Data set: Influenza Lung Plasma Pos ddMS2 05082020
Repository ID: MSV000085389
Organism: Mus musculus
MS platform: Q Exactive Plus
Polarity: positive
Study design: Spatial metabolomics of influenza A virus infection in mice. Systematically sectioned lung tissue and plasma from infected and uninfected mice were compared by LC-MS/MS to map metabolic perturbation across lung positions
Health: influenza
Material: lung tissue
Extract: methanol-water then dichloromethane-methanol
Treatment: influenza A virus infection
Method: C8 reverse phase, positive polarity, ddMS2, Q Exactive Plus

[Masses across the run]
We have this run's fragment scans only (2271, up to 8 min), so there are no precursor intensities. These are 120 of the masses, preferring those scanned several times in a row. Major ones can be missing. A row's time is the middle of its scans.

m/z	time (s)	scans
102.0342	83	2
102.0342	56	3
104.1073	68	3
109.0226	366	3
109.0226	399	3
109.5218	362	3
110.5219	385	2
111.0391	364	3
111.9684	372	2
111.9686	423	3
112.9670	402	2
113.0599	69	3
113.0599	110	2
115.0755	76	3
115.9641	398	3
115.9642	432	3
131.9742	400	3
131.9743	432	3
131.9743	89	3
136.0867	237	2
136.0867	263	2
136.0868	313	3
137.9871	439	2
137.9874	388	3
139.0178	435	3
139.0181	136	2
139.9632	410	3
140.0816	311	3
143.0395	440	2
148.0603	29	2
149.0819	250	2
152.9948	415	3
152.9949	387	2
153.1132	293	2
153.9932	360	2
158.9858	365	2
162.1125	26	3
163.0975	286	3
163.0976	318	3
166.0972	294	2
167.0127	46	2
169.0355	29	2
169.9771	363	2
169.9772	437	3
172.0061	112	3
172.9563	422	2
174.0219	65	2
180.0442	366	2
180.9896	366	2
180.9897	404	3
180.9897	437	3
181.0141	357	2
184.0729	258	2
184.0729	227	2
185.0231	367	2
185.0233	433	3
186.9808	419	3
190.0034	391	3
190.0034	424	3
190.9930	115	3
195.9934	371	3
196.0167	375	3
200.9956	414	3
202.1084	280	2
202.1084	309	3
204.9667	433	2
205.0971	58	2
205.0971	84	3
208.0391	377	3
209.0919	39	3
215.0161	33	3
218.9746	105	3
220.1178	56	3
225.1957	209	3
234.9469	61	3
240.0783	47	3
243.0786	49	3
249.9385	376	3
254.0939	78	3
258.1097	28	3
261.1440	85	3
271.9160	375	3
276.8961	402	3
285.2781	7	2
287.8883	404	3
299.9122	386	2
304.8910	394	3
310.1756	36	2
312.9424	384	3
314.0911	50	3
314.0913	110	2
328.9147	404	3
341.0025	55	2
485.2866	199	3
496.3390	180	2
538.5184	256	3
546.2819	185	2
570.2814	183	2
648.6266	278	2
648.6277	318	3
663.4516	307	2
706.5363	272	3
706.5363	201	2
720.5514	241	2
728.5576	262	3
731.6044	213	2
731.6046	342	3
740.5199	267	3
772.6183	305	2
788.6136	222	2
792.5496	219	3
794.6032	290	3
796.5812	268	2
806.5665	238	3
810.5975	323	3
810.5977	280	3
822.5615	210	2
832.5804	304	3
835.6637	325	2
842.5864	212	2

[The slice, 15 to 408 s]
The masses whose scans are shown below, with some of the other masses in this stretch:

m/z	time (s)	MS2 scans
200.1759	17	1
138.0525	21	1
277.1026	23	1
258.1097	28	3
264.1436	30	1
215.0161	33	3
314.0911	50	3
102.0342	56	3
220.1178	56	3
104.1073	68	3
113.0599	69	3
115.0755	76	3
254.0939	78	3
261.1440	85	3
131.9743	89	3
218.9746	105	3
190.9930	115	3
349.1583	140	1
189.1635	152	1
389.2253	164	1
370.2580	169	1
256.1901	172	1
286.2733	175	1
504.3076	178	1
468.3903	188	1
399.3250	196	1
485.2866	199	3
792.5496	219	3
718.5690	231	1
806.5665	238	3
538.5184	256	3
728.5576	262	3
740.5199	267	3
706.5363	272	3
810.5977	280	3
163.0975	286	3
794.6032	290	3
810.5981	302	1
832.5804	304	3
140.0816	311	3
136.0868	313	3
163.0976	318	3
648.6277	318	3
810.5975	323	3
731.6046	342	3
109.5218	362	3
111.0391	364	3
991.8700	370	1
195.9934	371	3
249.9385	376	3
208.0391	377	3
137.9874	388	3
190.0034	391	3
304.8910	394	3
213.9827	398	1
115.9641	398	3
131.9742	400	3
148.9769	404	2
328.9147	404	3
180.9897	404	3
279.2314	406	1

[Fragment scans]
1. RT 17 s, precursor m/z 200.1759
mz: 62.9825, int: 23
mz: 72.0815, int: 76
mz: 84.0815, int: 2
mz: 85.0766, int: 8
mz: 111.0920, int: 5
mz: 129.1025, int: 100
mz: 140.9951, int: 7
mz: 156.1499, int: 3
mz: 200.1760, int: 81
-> Ion formula C10H22N3O+; adduct and structure open.
Peaks:
- 72.0815 C4H10N+
- 85.0766 C4H9N2+
- 111.0920 C6H11N2+ loss of C4H11NO
- 129.1025 C6H13N2O+ loss of C4H9N
- 200.1760 C10H22N3O+ (precursor)

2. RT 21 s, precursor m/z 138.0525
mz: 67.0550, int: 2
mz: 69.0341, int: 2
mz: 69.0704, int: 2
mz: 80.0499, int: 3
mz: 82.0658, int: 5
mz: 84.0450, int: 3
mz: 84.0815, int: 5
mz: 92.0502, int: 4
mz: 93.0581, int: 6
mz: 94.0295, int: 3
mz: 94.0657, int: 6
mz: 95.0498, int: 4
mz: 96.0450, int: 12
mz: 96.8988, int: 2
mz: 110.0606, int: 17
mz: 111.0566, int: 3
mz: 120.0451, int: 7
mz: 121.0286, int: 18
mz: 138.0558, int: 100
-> Ion formula C7H8NO2+; adduct and structure open. May be an in-source fragment.
Peaks:
- 67.0550 C5H7+ loss of C2HNO2
- 69.0341 C4H5O+ loss of C3H3NO
- 80.0499 C5H6N+ loss of C2H2O2
- 82.0658 C5H8N+ loss of C2O2
- 84.0450 C4H6NO+ loss of C3H2O
- 92.0502 C6H6N+ loss of CH2O2
- 93.0581 C6H7N+•
- 94.0295 C5H4NO+ loss of C2H4O
- 94.0657 C6H8N+ loss of CO2
- 95.0498 C6H7O+ loss of HNCO
- 96.0450 C5H6NO+ loss of C2H2O
- 110.0606 C6H8NO+ loss of CO
- 120.0451 C7H6NO+ loss of H2O
- 121.0286 C7H5O2+ loss of NH3
- 138.0558 C7H8NO2+ (precursor)

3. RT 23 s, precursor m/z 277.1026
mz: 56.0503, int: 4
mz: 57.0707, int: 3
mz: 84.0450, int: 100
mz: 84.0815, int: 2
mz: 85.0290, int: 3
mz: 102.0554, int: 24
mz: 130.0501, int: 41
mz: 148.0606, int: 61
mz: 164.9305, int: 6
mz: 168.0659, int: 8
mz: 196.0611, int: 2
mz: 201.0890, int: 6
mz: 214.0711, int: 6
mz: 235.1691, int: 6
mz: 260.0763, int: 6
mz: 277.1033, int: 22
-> Level 2: .gamma.-Glutamyl-L-glutamic Acid | C10H16N2O7 | [M+H]+ | NC(CCC(=O)NC(CCC(=O)O)C(=O)O)C(=O)O. Class: Carboxylic acids and derivatives.
Peaks:
- 56.0503 C3H6N+
- 84.0450 C4H6NO+
- 84.0815 C5H10N+
- 85.0290 C4H5O2+
- 102.0554 C4H8NO2+
- 130.0501 C5H8NO3+
- 148.0606 C5H10NO4+
- 168.0659 C8H10NO3+
- 196.0611 C9H10NO4+
- 214.0711 C9H12NO5+ loss of CH5NO2
- 277.1033 C10H17N2O7+ (precursor)

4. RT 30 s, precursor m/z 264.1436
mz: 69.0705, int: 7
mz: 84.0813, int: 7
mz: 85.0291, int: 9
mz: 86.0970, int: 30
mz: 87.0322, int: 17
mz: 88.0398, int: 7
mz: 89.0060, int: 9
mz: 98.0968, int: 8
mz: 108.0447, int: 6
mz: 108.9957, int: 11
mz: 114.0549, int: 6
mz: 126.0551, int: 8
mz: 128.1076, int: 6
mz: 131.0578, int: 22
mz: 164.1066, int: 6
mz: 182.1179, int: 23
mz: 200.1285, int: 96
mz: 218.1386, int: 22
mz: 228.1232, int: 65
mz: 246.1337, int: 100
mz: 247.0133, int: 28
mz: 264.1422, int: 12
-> Ion C11H22NO6+, likely [M+H]+ of C11H21NO6; structure open. Class: Carboxylic acids and derivatives.
Possible structures for C11H21NO6 [M+H]+ (probability):
- CC(C)CC(NCC(=O)C(O)C(O)CO)C(=O)O 0.42
- CC(C)CC(NCC1(O)OCC(O)C1O)C(=O)O (in silico) 0.06
- CCC(C)C(NCC(=O)C(O)C(O)CO)C(=O)O 0.04
- other 0.48
Peaks:
- 69.0705 C5H9+
- 84.0813 C5H10N+
- 85.0291 C4H5O2+
- 86.0970 C5H12N+
- 88.0398 C3H6NO2+
- 98.0968 C6H12N+
- 108.0447 C6H6NO+
- 114.0549 C5H8NO2+
- 126.0551 C6H8NO2+
- 128.1076 C7H14NO+
- 182.1179 C10H16NO2+
- 200.1285 C10H18NO3+ loss of CH2O2 + H2O
- 228.1232 C11H18NO4+ loss of 2 H2O
- 246.1337 C11H20NO5+ loss of H2O

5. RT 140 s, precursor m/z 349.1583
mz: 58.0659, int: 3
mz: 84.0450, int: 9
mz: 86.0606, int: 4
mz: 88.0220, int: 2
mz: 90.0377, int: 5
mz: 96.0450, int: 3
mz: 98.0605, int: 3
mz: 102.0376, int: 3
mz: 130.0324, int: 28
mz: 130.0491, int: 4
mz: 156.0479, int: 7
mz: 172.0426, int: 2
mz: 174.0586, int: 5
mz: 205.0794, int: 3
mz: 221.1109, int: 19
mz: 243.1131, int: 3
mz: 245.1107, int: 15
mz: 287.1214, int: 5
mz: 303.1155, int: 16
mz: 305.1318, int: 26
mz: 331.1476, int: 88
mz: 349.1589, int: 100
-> Fragments with one fitting formula: 86.0606 C4H8NO+, 84.0450 C4H6NO+.

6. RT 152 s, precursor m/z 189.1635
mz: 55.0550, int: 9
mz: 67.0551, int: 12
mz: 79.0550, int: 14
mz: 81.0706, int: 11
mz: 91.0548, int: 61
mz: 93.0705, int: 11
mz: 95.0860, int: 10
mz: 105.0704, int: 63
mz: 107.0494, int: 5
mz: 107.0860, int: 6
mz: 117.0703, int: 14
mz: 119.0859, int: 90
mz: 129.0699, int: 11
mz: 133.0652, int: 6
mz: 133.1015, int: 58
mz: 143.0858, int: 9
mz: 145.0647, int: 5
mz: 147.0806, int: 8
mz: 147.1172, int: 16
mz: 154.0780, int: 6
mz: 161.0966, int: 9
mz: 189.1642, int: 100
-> Ion formula C14H21+; adduct and structure open.
Peaks:
- 55.0550 C4H7+
- 67.0551 C5H7+
- 79.0550 C6H7+
- 81.0706 C6H9+
- 91.0548 C7H7+ loss of C7H14
- 93.0705 C7H9+ loss of C7H12
- 95.0860 C7H11+ loss of C7H10
- 105.0704 C8H9+ loss of C6H12
- 107.0860 C8H11+ loss of C6H10
- 117.0703 C9H9+ loss of C5H12
- 119.0859 C9H11+ loss of C5H10
- 133.1015 C10H13+ loss of C4H8
- 147.1172 C11H15+ loss of C3H6
- 189.1642 C14H21+ (precursor)

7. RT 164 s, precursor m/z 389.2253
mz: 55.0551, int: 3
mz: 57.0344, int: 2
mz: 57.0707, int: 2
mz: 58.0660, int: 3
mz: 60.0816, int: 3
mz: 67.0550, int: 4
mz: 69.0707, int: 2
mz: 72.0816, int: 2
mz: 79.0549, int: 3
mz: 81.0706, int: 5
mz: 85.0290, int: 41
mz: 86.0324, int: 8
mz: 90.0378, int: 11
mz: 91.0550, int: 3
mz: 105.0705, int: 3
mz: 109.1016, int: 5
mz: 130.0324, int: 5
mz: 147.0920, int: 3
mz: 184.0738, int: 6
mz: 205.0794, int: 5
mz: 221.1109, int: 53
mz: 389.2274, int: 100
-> Candidate ion formulas, none certain: C22H33N2O2S+, score 0.53. The first would be C22H32N2O2S as [M+H]+. If C22H33N2O2S+: fragments: 221.1109 C12H17N2S+, 205.0794 C11H13N2S+, 147.0920 C9H11N2+, 130.0324 C5H8NOS+, 109.1016 C8H13+, 105.0705 C8H9+, 91.0550 C7H7+, 90.0378 C3H8NS+, 85.0290 C4H5O2+, 81.0706 C6H9+, 79.0549 C6H7+, 72.0816 C4H10N+, 69.0707 C5H9+, 67.0550 C5H7+, 60.0816 C3H10N+, 58.0660 C3H8N+, 55.0551 C4H7+.

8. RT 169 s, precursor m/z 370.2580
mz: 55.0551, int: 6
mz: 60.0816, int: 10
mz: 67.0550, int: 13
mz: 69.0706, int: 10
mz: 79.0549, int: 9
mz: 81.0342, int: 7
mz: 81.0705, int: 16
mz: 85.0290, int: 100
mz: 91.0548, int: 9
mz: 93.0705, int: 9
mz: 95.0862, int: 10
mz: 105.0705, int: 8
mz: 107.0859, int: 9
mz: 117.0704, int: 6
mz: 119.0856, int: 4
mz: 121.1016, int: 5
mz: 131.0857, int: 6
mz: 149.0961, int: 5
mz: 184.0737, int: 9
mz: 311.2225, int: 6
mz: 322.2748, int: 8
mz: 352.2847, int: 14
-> Fragments are those of a acylcarnitine. Mass fits CAR 13:2;O, C20H35NO5, as [M+H]+.
Peaks:
- 55.0551 C4H7+
- 60.0816 C3H10N+
- 67.0550 C5H7+
- 69.0706 C5H9+
- 79.0549 C6H7+
- 81.0342 C5H5O+
- 81.0705 C6H9+
- 85.0290 C4H5O2+
- 91.0548 C7H7+
- 93.0705 C7H9+
- 95.0862 C7H11+
- 105.0705 C8H9+
- 107.0859 C8H11+
- 117.0704 C9H9+
- 119.0856 C9H11+
- 121.1016 C9H13+
- 131.0857 C10H11+
- 149.0961 C10H13O+
- 311.2225 C18H31O4+ loss of C2H5NO

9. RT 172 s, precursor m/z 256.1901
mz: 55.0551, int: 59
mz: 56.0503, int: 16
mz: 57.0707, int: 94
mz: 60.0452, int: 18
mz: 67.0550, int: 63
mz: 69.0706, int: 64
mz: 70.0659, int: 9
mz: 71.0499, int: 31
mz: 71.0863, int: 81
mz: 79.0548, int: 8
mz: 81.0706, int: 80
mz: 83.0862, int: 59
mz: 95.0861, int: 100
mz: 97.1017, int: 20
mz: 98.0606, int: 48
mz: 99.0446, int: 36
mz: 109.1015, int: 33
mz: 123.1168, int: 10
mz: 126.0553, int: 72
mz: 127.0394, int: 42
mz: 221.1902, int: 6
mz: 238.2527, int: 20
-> Ion C14H26NO3+, likely [M+H]+ of C14H25NO3; structure open.
Peaks:
- 55.0551 C4H7+
- 56.0503 C3H6N+
- 57.0707 C4H9+
- 60.0452 C2H6NO+
- 67.0550 C5H7+
- 69.0706 C5H9+
- 70.0659 C4H8N+
- 71.0499 C4H7O+
- 71.0863 C5H11+
- 79.0548 C6H7+
- 81.0706 C6H9+
- 83.0862 C6H11+
- 95.0861 C7H11+
- 97.1017 C7H13+
- 98.0606 C5H8NO+
- 99.0446 C5H7O2+
- 109.1015 C8H13+
- 123.1168 C9H15+
- 126.0553 C6H8NO2+
- 127.0394 C6H7O3+

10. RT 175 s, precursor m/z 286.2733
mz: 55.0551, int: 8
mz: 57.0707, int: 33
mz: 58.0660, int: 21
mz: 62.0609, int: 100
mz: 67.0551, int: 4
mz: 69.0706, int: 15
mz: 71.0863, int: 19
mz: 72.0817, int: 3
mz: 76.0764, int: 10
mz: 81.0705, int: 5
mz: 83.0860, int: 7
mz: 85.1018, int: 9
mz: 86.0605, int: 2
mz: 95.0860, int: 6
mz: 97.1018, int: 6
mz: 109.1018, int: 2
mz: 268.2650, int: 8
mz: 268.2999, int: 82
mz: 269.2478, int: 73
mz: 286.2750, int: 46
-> N-acylethanolamine; NAE 15:0; C17H35NO2; [M+H]+. The spectrum gives chain length, not branching or attachment site.
Peaks:
- 55.0551 C4H7+
- 57.0707 C4H9+
- 58.0660 C3H8N+
- 62.0609 C2H8NO+
- 67.0551 C5H7+
- 69.0706 C5H9+
- 71.0863 C5H11+
- 76.0764 C3H10NO+
- 81.0705 C6H9+
- 83.0860 C6H11+
- 85.1018 C6H13+
- 95.0860 C7H11+
- 97.1018 C7H13+
- 268.2650 C17H34NO+ loss of H2O
- 269.2478 C17H33O2+ loss of NH3
- 286.2750 C17H36NO2+ (precursor)

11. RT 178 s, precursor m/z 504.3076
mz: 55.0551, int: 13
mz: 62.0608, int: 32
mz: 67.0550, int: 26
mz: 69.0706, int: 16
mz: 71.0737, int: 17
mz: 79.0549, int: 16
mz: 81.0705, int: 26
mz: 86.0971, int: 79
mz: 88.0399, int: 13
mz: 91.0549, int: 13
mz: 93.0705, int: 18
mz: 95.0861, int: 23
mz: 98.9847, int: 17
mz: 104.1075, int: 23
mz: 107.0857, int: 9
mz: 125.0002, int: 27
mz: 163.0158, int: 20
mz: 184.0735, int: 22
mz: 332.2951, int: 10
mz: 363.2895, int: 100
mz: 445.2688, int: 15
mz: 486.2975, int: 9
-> Ion formula C25H47NO7P+; adduct and structure open. Class: Glycerophospholipids.
Peaks:
- 55.0551 C4H7+
- 62.0608 C2H8NO+
- 67.0550 C5H7+
- 69.0706 C5H9+
- 79.0549 C6H7+
- 81.0705 C6H9+
- 86.0971 C5H12N+
- 88.0399 C3H6NO2+
- 91.0549 C7H7+
- 93.0705 C7H9+
- 95.0861 C7H11+
- 98.9847 H4O4P+
- 104.1075 C5H14NO+
- 107.0857 C8H11+
- 125.0002 C2H6O4P+
- 163.0158 C5H8O4P+
- 184.0735 C5H15NO4P+
- 332.2951 C22H38NO+
- 363.2895 C23H39O3+

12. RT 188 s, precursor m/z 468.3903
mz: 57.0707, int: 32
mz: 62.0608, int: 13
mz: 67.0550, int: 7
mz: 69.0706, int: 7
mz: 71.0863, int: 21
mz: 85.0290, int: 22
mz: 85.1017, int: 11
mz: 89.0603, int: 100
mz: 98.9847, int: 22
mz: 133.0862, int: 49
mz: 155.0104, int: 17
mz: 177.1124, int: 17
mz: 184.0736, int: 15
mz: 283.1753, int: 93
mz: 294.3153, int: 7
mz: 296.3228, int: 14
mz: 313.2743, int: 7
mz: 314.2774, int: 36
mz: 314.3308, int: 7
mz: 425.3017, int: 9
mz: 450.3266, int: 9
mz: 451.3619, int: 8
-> Ion C24H54NO7+, likely [M+NH4]+ of C24H50O7; structure open. Class: Organooxygen compounds.
Possible structures for C24H50O7 [M+NH4]+ (probability):
- Hexaethylene glycol monododecyl ether, CCCCCCCCCCCCOCCOCCOCCOCCOCCOCCO 0.46
- other 0.54
Peaks:
- 57.0707 C4H9+
- 67.0550 C5H7+
- 69.0706 C5H9+
- 71.0863 C5H11+
- 85.0290 C4H5O2+
- 85.1017 C6H13+
- 283.1753 C12H27O7+

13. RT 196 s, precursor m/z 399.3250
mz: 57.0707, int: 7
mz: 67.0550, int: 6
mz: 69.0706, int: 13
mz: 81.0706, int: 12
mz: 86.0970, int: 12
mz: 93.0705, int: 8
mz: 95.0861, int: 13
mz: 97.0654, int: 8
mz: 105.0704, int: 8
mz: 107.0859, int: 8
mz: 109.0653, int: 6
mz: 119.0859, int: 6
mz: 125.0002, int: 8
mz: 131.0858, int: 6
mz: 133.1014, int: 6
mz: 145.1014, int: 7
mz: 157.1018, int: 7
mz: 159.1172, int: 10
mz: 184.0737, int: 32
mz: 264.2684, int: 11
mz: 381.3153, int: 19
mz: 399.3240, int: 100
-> Fragments with one fitting formula: 159.1172 C12H15+, 157.1018 C12H13+, 145.1014 C11H13+, 133.1014 C10H13+, 131.0858 C10H11+, 119.0859 C9H11+, 109.0653 C7H9O+, 107.0859 C8H11+, 105.0704 C8H9+, 97.0654 C6H9O+, 95.0861 C7H11+, 93.0705 C7H9+, 86.0970 C5H12N+, 81.0706 C6H9+, 69.0706 C5H9+, 67.0550 C5H7+, 57.0707 C4H9+.

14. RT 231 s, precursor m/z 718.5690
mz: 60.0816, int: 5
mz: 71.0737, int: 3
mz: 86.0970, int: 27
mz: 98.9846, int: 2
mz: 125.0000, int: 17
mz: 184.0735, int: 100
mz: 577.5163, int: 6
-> Ion C40H81NO7P+, likely [M+H]+ of C40H80NO7P; structure open. Class: Glycerophospholipids.
Peaks:
- 60.0816 C3H10N+
- 86.0970 C5H12N+
- 125.0000 C2H6O4P+
- 184.0735 C5H15NO4P+

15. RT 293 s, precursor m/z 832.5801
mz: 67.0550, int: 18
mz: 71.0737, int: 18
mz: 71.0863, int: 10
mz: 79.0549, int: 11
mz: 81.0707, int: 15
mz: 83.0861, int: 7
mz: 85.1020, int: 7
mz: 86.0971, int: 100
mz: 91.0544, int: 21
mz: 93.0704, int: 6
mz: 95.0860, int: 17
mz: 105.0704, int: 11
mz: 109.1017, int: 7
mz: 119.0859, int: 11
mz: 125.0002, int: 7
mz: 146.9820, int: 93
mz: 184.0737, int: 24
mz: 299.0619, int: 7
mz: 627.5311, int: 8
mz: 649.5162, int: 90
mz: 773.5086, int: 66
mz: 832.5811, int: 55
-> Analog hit: PC 36:4 | [M+Na]+ | delta +28.0313 | +C2H4. So [M+Na]+ of C46H84NO8P. The scaffold is a hypothesis.
Peaks:
- 71.0863 C5H11+
- 79.0549 C6H7+
- 81.0707 C6H9+
- 83.0861 C6H11+
- 86.0971 C5H12N+
- 91.0544 C7H7+
- 93.0704 C7H9+
- 95.0860 C7H11+
- 105.0704 C8H9+
- 109.1017 C8H13+
- 119.0859 C9H11+
- 146.9820 C2H5NaO4P+
- 832.5811 C46H84NNaO8P+ (precursor)

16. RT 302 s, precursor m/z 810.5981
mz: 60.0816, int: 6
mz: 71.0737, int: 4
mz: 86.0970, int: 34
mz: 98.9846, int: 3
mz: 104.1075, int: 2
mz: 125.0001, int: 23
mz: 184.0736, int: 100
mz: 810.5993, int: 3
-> Comes out with scan 15, and the two masses fit one molecule, C46H84NO8P, as [M+Na]+ there and [M+H]+ here. Lipid: PC 38:4 (C46H84NO8P, [M+H]+). Sum composition; the individual chains are not resolved.
Peaks:
- 60.0816 C3H10N+
- 86.0970 C5H12N+
- 125.0001 C2H6O4P+
- 184.0736 C5H15NO4P+
- 810.5993 C46H85NO8P+ (precursor)

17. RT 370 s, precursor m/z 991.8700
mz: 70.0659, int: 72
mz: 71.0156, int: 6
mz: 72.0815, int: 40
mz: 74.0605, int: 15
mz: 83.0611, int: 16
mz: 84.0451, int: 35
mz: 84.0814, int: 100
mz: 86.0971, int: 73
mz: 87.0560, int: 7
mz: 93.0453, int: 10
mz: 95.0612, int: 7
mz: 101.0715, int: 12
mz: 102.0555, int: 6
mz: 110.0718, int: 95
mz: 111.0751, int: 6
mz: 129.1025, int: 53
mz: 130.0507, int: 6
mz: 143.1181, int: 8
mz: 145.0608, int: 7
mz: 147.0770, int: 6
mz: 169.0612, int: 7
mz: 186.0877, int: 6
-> Fragments with one fitting formula: 169.0612 C7H9N2O3+, 147.0770 C5H11N2O3+, 145.0608 C5H9N2O3+, 130.0507 C5H8NO3+, 129.1025 C6H13N2O+, 110.0718 C5H8N3+, 102.0555 C4H8NO2+, 101.0715 C4H9N2O+, 95.0612 C5H7N2+, 93.0453 C5H5N2+, 87.0560 C3H7N2O+, 86.0971 C5H12N+, 84.0814 C5H10N+, 84.0451 C4H6NO+, 83.0611 C4H7N2+, 74.0605 C3H8NO+, 72.0815 C4H10N+, 70.0659 C4H8N+.

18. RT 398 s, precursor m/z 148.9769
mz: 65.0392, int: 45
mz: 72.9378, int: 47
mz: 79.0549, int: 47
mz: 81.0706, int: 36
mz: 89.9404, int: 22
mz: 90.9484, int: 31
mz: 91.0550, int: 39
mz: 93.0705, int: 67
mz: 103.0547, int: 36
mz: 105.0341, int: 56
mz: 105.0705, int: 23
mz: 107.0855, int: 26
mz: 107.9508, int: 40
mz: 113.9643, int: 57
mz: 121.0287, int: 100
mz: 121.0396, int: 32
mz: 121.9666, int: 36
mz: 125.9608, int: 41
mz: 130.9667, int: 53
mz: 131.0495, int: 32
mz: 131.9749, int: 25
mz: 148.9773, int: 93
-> Reads as inorganic or metal-containing ion. A better scan would help confirm this.

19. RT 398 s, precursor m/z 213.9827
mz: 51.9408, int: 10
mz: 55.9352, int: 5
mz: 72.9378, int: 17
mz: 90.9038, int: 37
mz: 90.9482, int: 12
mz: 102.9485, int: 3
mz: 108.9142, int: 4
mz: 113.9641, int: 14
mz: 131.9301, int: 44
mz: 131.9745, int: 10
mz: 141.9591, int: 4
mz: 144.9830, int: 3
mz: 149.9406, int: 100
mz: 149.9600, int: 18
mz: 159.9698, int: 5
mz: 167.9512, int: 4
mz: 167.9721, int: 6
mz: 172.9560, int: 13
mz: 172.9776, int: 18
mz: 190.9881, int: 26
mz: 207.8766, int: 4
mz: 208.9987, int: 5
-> Reads as inorganic or metal-containing ion.

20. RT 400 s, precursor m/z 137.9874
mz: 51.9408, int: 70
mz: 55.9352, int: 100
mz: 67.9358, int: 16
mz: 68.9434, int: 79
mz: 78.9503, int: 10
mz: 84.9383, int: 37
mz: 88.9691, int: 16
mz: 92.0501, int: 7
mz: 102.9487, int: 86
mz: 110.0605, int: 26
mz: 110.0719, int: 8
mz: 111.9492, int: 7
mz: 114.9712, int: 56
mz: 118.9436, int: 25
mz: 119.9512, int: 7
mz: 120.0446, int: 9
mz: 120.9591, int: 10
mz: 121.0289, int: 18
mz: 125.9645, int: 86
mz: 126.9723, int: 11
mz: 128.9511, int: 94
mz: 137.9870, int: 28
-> Reads as inorganic or metal-containing ion.

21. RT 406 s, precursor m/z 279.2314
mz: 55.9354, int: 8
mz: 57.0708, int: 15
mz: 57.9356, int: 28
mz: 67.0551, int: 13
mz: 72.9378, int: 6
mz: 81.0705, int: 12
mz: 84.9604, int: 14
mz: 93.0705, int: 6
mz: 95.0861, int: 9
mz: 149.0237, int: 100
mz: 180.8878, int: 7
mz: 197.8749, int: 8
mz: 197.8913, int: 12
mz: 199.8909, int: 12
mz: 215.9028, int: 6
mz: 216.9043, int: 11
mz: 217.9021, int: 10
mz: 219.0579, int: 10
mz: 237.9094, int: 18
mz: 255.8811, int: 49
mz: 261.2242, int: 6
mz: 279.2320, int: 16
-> Tentative composition C18H31O2+. Some main peaks are unassigned, so the spectrum may be mixed.

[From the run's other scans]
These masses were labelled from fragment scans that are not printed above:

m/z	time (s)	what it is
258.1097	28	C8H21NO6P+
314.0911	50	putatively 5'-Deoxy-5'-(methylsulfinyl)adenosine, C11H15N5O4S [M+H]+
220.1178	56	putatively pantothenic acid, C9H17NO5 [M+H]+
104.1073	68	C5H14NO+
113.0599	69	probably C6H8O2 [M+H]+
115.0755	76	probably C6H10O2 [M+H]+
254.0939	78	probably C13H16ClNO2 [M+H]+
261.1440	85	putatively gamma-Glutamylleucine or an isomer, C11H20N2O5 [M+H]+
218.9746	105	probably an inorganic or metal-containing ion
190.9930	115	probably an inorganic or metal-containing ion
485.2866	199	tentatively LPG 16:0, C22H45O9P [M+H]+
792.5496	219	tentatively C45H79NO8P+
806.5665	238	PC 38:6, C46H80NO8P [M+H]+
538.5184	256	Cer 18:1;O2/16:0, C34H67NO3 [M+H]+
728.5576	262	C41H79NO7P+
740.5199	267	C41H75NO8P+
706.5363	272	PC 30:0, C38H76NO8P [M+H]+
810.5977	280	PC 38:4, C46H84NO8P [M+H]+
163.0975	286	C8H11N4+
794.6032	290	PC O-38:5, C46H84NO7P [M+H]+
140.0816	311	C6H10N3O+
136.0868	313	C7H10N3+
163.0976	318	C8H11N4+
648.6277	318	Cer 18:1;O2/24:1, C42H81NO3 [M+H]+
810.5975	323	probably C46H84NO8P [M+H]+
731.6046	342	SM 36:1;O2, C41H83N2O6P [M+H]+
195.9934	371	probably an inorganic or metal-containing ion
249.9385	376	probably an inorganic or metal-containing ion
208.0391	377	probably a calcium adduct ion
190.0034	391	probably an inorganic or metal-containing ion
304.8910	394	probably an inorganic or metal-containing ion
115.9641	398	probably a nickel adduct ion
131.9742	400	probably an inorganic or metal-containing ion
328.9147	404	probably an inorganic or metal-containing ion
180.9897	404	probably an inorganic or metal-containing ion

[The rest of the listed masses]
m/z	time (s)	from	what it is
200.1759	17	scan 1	C10H22N3O+
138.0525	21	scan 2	C7H8NO2+
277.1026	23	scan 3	putatively .gamma.-Glutamyl-L-glutamic Acid, C10H16N2O7 [M+H]+
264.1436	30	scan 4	probably C11H21NO6 [M+H]+
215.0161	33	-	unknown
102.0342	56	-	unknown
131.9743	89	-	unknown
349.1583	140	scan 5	unknown
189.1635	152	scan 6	C14H21+
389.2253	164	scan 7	unknown
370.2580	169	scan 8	CAR 13:2;O, C20H35NO5 [M+H]+
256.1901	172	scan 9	probably C14H25NO3 [M+H]+
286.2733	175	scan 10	NAE 15:0, C17H35NO2 [M+H]+
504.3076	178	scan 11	C25H47NO7P+
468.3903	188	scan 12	probably C24H50O7 [M+NH4]+
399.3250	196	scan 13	unknown
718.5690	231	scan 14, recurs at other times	probably C40H80NO7P [M+H]+ (perhaps background, or a peak's tail)
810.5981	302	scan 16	PC 38:4, C46H84NO8P [M+H]+
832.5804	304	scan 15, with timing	probably [M+Na]+ of the molecule that gives 810.5981 (PC 38:4)
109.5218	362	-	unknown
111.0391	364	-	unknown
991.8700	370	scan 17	unknown
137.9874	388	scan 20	probably an inorganic or metal-containing ion
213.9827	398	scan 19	probably an inorganic or metal-containing ion
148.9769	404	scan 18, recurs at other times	probably an inorganic or metal-containing ion (perhaps background, or a peak's tail)
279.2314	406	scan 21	tentatively C18H31O2+ (the spectrum may be mixed)

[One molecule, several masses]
- At 302 s, 2 masses probably come from one molecule, PC 38:4 (C46H84NO8P): 810.5981 [M+H]+ and 832.5804 [M+Na]+.